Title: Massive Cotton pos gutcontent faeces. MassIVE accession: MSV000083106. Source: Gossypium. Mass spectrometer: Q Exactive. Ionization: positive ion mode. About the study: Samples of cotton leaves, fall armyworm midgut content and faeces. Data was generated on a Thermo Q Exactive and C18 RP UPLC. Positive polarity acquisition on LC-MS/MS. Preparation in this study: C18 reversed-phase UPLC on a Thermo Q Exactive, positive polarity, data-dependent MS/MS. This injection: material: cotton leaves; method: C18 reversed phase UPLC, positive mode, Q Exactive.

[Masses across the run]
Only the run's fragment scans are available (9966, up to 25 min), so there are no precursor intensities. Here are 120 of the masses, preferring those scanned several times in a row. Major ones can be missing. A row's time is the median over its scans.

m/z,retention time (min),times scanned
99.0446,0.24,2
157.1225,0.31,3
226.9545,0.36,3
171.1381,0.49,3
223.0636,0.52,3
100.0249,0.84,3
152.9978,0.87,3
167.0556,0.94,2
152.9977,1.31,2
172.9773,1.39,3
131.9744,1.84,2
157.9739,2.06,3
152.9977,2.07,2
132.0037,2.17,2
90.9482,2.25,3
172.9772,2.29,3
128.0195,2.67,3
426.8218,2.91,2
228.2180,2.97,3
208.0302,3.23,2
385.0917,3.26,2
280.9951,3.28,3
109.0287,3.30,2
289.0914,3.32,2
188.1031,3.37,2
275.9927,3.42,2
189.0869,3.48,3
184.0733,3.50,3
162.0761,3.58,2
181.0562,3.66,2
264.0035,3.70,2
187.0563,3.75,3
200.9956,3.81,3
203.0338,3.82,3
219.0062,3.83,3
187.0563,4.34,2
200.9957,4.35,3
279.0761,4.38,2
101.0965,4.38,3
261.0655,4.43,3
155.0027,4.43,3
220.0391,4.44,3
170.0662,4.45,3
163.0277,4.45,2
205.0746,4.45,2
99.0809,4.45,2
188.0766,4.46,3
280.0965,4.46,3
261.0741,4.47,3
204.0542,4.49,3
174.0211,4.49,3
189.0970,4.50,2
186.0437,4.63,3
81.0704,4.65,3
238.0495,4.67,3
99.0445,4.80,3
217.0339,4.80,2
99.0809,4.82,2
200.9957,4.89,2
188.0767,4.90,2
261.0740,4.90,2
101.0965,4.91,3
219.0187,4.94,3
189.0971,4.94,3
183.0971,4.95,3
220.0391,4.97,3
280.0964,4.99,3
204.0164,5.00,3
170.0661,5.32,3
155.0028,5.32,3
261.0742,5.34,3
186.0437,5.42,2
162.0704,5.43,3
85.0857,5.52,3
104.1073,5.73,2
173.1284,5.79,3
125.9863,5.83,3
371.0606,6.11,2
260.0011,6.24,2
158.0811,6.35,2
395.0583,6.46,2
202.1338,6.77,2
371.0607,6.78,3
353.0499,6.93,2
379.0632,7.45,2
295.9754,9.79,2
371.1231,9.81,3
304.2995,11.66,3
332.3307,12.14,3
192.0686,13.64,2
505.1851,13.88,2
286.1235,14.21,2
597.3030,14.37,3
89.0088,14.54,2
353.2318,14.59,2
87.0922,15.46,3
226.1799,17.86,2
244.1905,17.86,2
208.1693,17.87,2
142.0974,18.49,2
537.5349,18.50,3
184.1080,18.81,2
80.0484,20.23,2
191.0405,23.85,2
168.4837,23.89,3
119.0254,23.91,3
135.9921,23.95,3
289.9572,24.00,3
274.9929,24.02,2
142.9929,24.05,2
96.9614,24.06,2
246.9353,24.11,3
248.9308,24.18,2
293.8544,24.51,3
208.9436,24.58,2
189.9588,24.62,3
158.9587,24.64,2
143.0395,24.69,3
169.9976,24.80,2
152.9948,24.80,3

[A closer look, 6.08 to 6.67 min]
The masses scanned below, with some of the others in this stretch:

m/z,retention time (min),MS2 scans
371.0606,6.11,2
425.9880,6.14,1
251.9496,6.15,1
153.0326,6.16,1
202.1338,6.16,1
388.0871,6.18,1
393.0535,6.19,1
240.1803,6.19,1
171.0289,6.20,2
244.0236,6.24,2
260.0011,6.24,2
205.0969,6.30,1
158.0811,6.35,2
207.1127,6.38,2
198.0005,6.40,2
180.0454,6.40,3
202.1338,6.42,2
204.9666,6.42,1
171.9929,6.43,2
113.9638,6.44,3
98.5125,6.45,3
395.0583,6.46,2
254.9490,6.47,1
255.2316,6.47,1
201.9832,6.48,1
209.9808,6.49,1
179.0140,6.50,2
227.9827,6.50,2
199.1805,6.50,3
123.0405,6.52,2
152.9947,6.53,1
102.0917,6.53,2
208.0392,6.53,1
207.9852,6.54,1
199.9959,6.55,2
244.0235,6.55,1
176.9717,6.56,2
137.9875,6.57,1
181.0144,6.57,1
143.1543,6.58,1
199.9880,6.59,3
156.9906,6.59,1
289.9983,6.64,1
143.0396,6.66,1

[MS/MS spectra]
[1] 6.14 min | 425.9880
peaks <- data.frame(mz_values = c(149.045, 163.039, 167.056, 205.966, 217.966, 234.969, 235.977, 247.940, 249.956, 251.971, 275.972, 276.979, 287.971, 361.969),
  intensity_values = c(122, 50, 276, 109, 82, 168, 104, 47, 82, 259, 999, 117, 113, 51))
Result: Likely inorganic or metal-containing ion.

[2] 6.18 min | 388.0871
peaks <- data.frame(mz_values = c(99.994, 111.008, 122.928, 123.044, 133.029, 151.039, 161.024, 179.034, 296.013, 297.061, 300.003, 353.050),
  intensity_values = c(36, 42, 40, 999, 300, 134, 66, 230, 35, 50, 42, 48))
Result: Composition C15H18NO11+; not identified further.
Annotated peaks: 111.008 = C5H3O3+; 123.044 = C7H7O2+; 133.029 = C8H5O2+; 151.039 = C8H7O3+; 161.024 = C9H5O3+; 179.034 = C9H7O4+; 297.061 = C13H13O8+ loss of C2H5NO3; 353.050 = C15H13O10+ loss of H2O + NH3

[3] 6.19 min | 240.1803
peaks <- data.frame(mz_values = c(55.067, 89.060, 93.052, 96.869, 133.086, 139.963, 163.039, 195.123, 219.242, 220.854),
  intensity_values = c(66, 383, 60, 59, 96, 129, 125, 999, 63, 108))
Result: Best ion formula, uncertain: C10H26NO5+. This scan alone may not settle the call.
Annotated peaks: 89.060 = C4H9O2+; 195.123 = C8H19O5+ loss of C2H7N
Structure candidates for C10H22O5 [M+NH4]+, most likely first: 0.33 3,6,9,12-Tetraoxatetradecan-1-ol, CCOCCOCCOCCOCCO; 0.67 something else

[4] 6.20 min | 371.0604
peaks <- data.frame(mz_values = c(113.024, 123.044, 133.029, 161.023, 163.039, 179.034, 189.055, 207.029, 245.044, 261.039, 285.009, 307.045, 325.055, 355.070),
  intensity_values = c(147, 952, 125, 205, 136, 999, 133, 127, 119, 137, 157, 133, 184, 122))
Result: Composition C15H15O11+; not identified further.
Annotated peaks: 113.024 = C5H5O3+; 123.044 = C7H7O2+; 133.029 = C8H5O2+; 161.023 = C9H5O3+; 163.039 = C9H7O3+; 179.034 = C9H7O4+; 189.055 = C11H9O3+; 207.029 = C10H7O5+; 245.044 = C13H9O5+; 261.039 = C13H9O6+; 307.045 = C14H11O8+ loss of CH2O2 + H2O; 325.055 = C14H13O9+ loss of CH2O2

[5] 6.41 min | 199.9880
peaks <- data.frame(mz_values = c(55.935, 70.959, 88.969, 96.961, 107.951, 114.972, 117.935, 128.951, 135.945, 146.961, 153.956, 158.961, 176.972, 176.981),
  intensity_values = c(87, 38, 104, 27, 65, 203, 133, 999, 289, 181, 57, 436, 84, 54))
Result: Likely inorganic or metal-containing ion.

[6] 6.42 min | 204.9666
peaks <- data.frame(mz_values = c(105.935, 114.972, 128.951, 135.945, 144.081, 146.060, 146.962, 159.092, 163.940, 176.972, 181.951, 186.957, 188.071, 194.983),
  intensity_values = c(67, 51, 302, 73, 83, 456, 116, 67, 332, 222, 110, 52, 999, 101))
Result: Likely inorganic or metal-containing ion.

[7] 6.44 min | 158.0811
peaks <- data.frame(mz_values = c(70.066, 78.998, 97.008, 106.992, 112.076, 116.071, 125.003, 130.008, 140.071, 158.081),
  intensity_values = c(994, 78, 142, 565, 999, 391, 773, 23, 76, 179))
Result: [M+H]+ of C7H11NO3, probably N-acetylproline, CC(=O)N1CCCC1C(=O)O. Likely class: Carboxylic acids and derivatives.
Annotated peaks: 70.066 = C4H8N+ pyrrolinium (proline/pyrrolidine immonium); 112.076 = C6H10NO+ loss of CH2O2; 116.071 = C5H10NO2+ loss of C2H2O; 140.071 = C7H10NO2+ loss of H2O; 158.081 = precursor
Structure candidates for C7H11NO3 [M+H]+, most likely first: 0.79 N-acetylproline, CC(=O)N1CCCC1C(=O)O; 0.03 2-acetamidopent-4-enoic acid, C=CCC(NC(C)=O)C(=O)O; 0.18 something else

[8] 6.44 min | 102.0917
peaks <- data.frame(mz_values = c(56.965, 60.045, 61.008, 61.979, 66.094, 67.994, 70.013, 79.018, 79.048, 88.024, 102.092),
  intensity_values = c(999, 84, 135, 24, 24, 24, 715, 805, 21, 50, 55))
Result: Best ion formula, uncertain: C5H12NO+. Another ion of the same compound would help confirm this. Some main peaks are unassigned, so the spectrum may be mixed.

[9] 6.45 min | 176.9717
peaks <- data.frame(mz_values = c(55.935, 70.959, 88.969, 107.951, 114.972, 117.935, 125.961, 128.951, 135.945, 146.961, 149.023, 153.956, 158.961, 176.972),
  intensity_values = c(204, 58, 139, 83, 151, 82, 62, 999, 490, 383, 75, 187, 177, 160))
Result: Likely inorganic or metal-containing ion.

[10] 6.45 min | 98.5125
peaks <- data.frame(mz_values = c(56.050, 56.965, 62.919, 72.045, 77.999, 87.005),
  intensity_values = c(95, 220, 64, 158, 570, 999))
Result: No formula scored well. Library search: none.

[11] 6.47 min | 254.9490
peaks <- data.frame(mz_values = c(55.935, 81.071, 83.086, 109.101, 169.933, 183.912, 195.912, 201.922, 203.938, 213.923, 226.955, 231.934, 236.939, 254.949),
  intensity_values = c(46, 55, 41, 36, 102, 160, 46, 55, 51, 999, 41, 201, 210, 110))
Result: Likely inorganic or metal-containing ion.

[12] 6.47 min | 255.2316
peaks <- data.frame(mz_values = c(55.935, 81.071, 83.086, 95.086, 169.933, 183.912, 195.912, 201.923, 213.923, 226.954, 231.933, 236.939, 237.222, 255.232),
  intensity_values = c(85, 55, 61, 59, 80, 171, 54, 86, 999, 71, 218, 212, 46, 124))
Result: By mass alone: 95.086 C7H11+, 83.086 C6H11+, 81.071 C6H9+. No formula scored well. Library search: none.

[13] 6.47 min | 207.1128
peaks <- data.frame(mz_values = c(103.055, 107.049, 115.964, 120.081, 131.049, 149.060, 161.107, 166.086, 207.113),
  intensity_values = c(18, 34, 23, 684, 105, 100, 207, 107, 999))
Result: Likely formula C11H14N2O2 ([M+H]+, ion C11H15N2O2+). Likely class: Carboxylic acids and derivatives.
Annotated peaks: 107.049 = C7H7O+; 120.081 = C8H10N+ loss of C3H5NO2; 131.049 = C9H7O+ loss of C2H8N2O; 149.060 = C9H9O2+ loss of C2H6N2; 161.107 = C10H13N2+ loss of CH2O2; 166.086 = C9H12NO2+ loss of C2H3N; 207.113 = precursor
Structure candidates for C11H14N2O2 [M+H]+, most likely first: 0.20 CC(=N)NC(Cc1ccccc1)C(=O)O (in silico); 0.80 something else

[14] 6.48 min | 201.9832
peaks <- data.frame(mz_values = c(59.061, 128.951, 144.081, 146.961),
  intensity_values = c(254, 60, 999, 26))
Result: Likely inorganic or metal-containing ion. This scan alone may not settle the call.

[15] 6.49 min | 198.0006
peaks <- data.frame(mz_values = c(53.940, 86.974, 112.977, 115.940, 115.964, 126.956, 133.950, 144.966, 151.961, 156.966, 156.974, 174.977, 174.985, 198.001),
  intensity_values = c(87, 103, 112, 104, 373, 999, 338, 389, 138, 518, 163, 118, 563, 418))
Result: Likely inorganic or metal-containing ion.

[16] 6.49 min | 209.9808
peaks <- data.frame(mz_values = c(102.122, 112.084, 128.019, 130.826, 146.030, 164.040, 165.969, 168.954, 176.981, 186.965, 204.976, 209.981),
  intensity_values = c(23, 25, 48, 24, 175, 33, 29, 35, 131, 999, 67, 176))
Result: Likely inorganic or metal-containing ion.

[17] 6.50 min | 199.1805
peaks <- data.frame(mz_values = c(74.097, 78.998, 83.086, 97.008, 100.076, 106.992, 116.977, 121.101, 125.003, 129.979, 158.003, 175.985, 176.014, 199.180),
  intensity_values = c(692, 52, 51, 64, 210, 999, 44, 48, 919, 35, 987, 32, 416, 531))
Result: Likely formula C11H22N2O ([M+H]+, ion C11H23N2O+). Some main peaks are unassigned, so the spectrum may be mixed.

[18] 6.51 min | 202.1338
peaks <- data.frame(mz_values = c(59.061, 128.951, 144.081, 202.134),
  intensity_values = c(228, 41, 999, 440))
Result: Composition C12H16N3+; not identified further. Likely class: Indoles and derivatives.
Annotated peaks: 59.061 = C2H7N2+; 144.081 = C10H10N+ loss of C2H6N2; 202.134 = precursor

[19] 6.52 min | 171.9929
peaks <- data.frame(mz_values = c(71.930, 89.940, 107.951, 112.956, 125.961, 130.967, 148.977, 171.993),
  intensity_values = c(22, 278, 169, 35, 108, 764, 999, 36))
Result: Likely inorganic or metal-containing ion.

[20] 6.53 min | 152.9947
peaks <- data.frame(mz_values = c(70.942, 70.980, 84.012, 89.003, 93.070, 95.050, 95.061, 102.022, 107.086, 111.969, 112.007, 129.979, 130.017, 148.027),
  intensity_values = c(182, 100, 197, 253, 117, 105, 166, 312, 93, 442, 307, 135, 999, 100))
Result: No formula scored well. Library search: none.

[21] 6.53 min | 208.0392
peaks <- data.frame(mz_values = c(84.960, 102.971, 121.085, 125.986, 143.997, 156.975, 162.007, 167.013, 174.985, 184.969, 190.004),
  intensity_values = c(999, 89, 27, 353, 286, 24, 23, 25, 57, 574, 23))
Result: Likely calcium adduct ion: CaC7H10N3O2+.

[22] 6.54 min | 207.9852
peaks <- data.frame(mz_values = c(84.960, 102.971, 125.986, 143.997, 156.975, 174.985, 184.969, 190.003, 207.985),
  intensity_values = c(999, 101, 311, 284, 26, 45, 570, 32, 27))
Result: Likely inorganic or metal-containing ion.

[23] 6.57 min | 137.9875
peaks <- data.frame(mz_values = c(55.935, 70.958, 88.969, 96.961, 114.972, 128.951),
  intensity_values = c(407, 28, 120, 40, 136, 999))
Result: Likely inorganic or metal-containing ion.

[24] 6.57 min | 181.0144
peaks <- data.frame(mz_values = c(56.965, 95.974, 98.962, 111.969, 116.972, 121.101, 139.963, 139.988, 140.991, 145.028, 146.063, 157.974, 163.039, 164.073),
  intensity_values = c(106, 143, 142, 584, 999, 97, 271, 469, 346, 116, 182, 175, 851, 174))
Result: Likely inorganic or metal-containing ion.

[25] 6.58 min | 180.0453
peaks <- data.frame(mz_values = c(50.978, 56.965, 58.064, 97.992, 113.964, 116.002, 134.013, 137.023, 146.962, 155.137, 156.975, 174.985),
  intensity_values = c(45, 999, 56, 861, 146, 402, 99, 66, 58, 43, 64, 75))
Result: Likely calcium adduct ion: CaC6H10N3O+.

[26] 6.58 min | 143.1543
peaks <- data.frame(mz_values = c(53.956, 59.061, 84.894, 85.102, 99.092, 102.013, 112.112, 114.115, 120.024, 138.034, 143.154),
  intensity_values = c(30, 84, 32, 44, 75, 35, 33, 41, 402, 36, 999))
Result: Likely formula C8H18N2 ([M+H]+, ion C8H19N2+).

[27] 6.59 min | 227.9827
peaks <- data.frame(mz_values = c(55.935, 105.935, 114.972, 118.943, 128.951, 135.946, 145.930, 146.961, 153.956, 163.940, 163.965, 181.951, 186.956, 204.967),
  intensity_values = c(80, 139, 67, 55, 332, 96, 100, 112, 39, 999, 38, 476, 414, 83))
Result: Likely inorganic or metal-containing ion.

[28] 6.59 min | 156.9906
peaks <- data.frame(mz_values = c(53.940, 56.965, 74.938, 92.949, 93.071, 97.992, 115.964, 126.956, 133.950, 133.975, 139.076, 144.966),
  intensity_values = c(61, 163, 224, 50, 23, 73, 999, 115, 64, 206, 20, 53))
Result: Likely inorganic or metal-containing ion.

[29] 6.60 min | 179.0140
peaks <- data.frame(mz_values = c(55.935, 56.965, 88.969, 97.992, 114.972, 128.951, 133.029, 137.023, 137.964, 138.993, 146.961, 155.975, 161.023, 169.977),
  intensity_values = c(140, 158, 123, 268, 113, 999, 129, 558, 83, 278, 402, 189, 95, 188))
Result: Likely inorganic or metal-containing ion.

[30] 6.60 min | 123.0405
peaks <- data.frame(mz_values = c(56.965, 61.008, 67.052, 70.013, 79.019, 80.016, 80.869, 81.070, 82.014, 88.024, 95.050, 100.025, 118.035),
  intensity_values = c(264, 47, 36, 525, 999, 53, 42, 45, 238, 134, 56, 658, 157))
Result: Likely magnesium adduct ion: MgC4H7N2O+.

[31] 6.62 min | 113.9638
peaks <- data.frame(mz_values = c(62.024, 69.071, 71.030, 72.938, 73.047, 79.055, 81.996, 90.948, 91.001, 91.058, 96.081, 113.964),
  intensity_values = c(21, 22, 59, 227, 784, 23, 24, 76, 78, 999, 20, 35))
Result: Likely iron adduct ion: FeC2H4NO+. This scan alone may not settle the call.

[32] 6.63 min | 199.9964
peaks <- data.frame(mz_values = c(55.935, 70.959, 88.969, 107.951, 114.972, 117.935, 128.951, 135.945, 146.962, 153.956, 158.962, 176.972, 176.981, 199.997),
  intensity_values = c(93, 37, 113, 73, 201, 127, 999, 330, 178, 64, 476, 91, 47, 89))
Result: Likely inorganic or metal-containing ion.

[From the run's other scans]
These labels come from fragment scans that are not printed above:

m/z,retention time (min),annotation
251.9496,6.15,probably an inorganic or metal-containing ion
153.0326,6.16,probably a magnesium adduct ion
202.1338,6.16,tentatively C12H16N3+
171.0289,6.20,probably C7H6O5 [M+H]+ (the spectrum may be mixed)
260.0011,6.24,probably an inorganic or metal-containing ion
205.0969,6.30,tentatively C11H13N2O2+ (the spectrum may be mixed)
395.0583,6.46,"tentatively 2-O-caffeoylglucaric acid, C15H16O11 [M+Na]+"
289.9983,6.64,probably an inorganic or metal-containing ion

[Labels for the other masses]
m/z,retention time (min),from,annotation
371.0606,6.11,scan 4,C15H15O11+
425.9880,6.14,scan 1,probably an inorganic or metal-containing ion
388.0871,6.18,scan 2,C15H18NO11+
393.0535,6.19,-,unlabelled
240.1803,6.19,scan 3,tentatively C10H26NO5+
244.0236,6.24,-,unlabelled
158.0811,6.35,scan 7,"likely N-acetylproline, C7H11NO3 [M+H]+"
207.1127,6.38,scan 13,probably C11H14N2O2 [M+H]+
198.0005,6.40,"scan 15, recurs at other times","probably an inorganic or metal-containing ion (perhaps background, or a peak's tail)"
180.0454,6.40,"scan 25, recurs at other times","probably a calcium adduct ion (perhaps background, or a peak's tail)"
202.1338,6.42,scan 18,C12H16N3+
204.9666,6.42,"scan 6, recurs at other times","probably an inorganic or metal-containing ion (perhaps background, or a peak's tail)"
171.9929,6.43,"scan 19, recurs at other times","probably an inorganic or metal-containing ion (perhaps background, or a peak's tail)"
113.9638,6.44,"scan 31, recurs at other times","probably an iron adduct ion (perhaps background, or a peak's tail)"
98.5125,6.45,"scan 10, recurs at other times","unlabelled (perhaps background, or a peak's tail)"
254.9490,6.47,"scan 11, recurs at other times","probably an inorganic or metal-containing ion (perhaps background, or a peak's tail)"
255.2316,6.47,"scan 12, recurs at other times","unlabelled (perhaps background, or a peak's tail)"
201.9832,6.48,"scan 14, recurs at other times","probably an inorganic or metal-containing ion (perhaps background, or a peak's tail)"
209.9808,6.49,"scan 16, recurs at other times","probably an inorganic or metal-containing ion (perhaps background, or a peak's tail)"
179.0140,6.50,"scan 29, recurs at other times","probably an inorganic or metal-containing ion (perhaps background, or a peak's tail)"
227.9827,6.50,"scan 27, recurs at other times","probably an inorganic or metal-containing ion (perhaps background, or a peak's tail)"
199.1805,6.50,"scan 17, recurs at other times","probably C11H22N2O [M+H]+ (the spectrum may be mixed) (perhaps background, or a peak's tail)"
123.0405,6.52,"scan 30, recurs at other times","probably a magnesium adduct ion (perhaps background, or a peak's tail)"
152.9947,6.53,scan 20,unlabelled
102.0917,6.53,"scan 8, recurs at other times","tentatively C5H12NO+ (the spectrum may be mixed) (perhaps background, or a peak's tail)"
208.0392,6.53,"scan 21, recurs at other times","probably a calcium adduct ion (perhaps background, or a peak's tail)"
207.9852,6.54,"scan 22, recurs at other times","probably an inorganic or metal-containing ion (perhaps background, or a peak's tail)"
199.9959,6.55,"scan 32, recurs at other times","probably an inorganic or metal-containing ion (perhaps background, or a peak's tail)"
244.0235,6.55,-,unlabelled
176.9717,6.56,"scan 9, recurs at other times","probably an inorganic or metal-containing ion (perhaps background, or a peak's tail)"
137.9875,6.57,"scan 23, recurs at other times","probably an inorganic or metal-containing ion (perhaps background, or a peak's tail)"
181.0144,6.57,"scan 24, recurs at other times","probably an inorganic or metal-containing ion (perhaps background, or a peak's tail)"
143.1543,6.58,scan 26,probably C8H18N2 [M+H]+
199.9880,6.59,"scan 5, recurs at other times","probably an inorganic or metal-containing ion (perhaps background, or a peak's tail)"
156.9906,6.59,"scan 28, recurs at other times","probably an inorganic or metal-containing ion (perhaps background, or a peak's tail)"
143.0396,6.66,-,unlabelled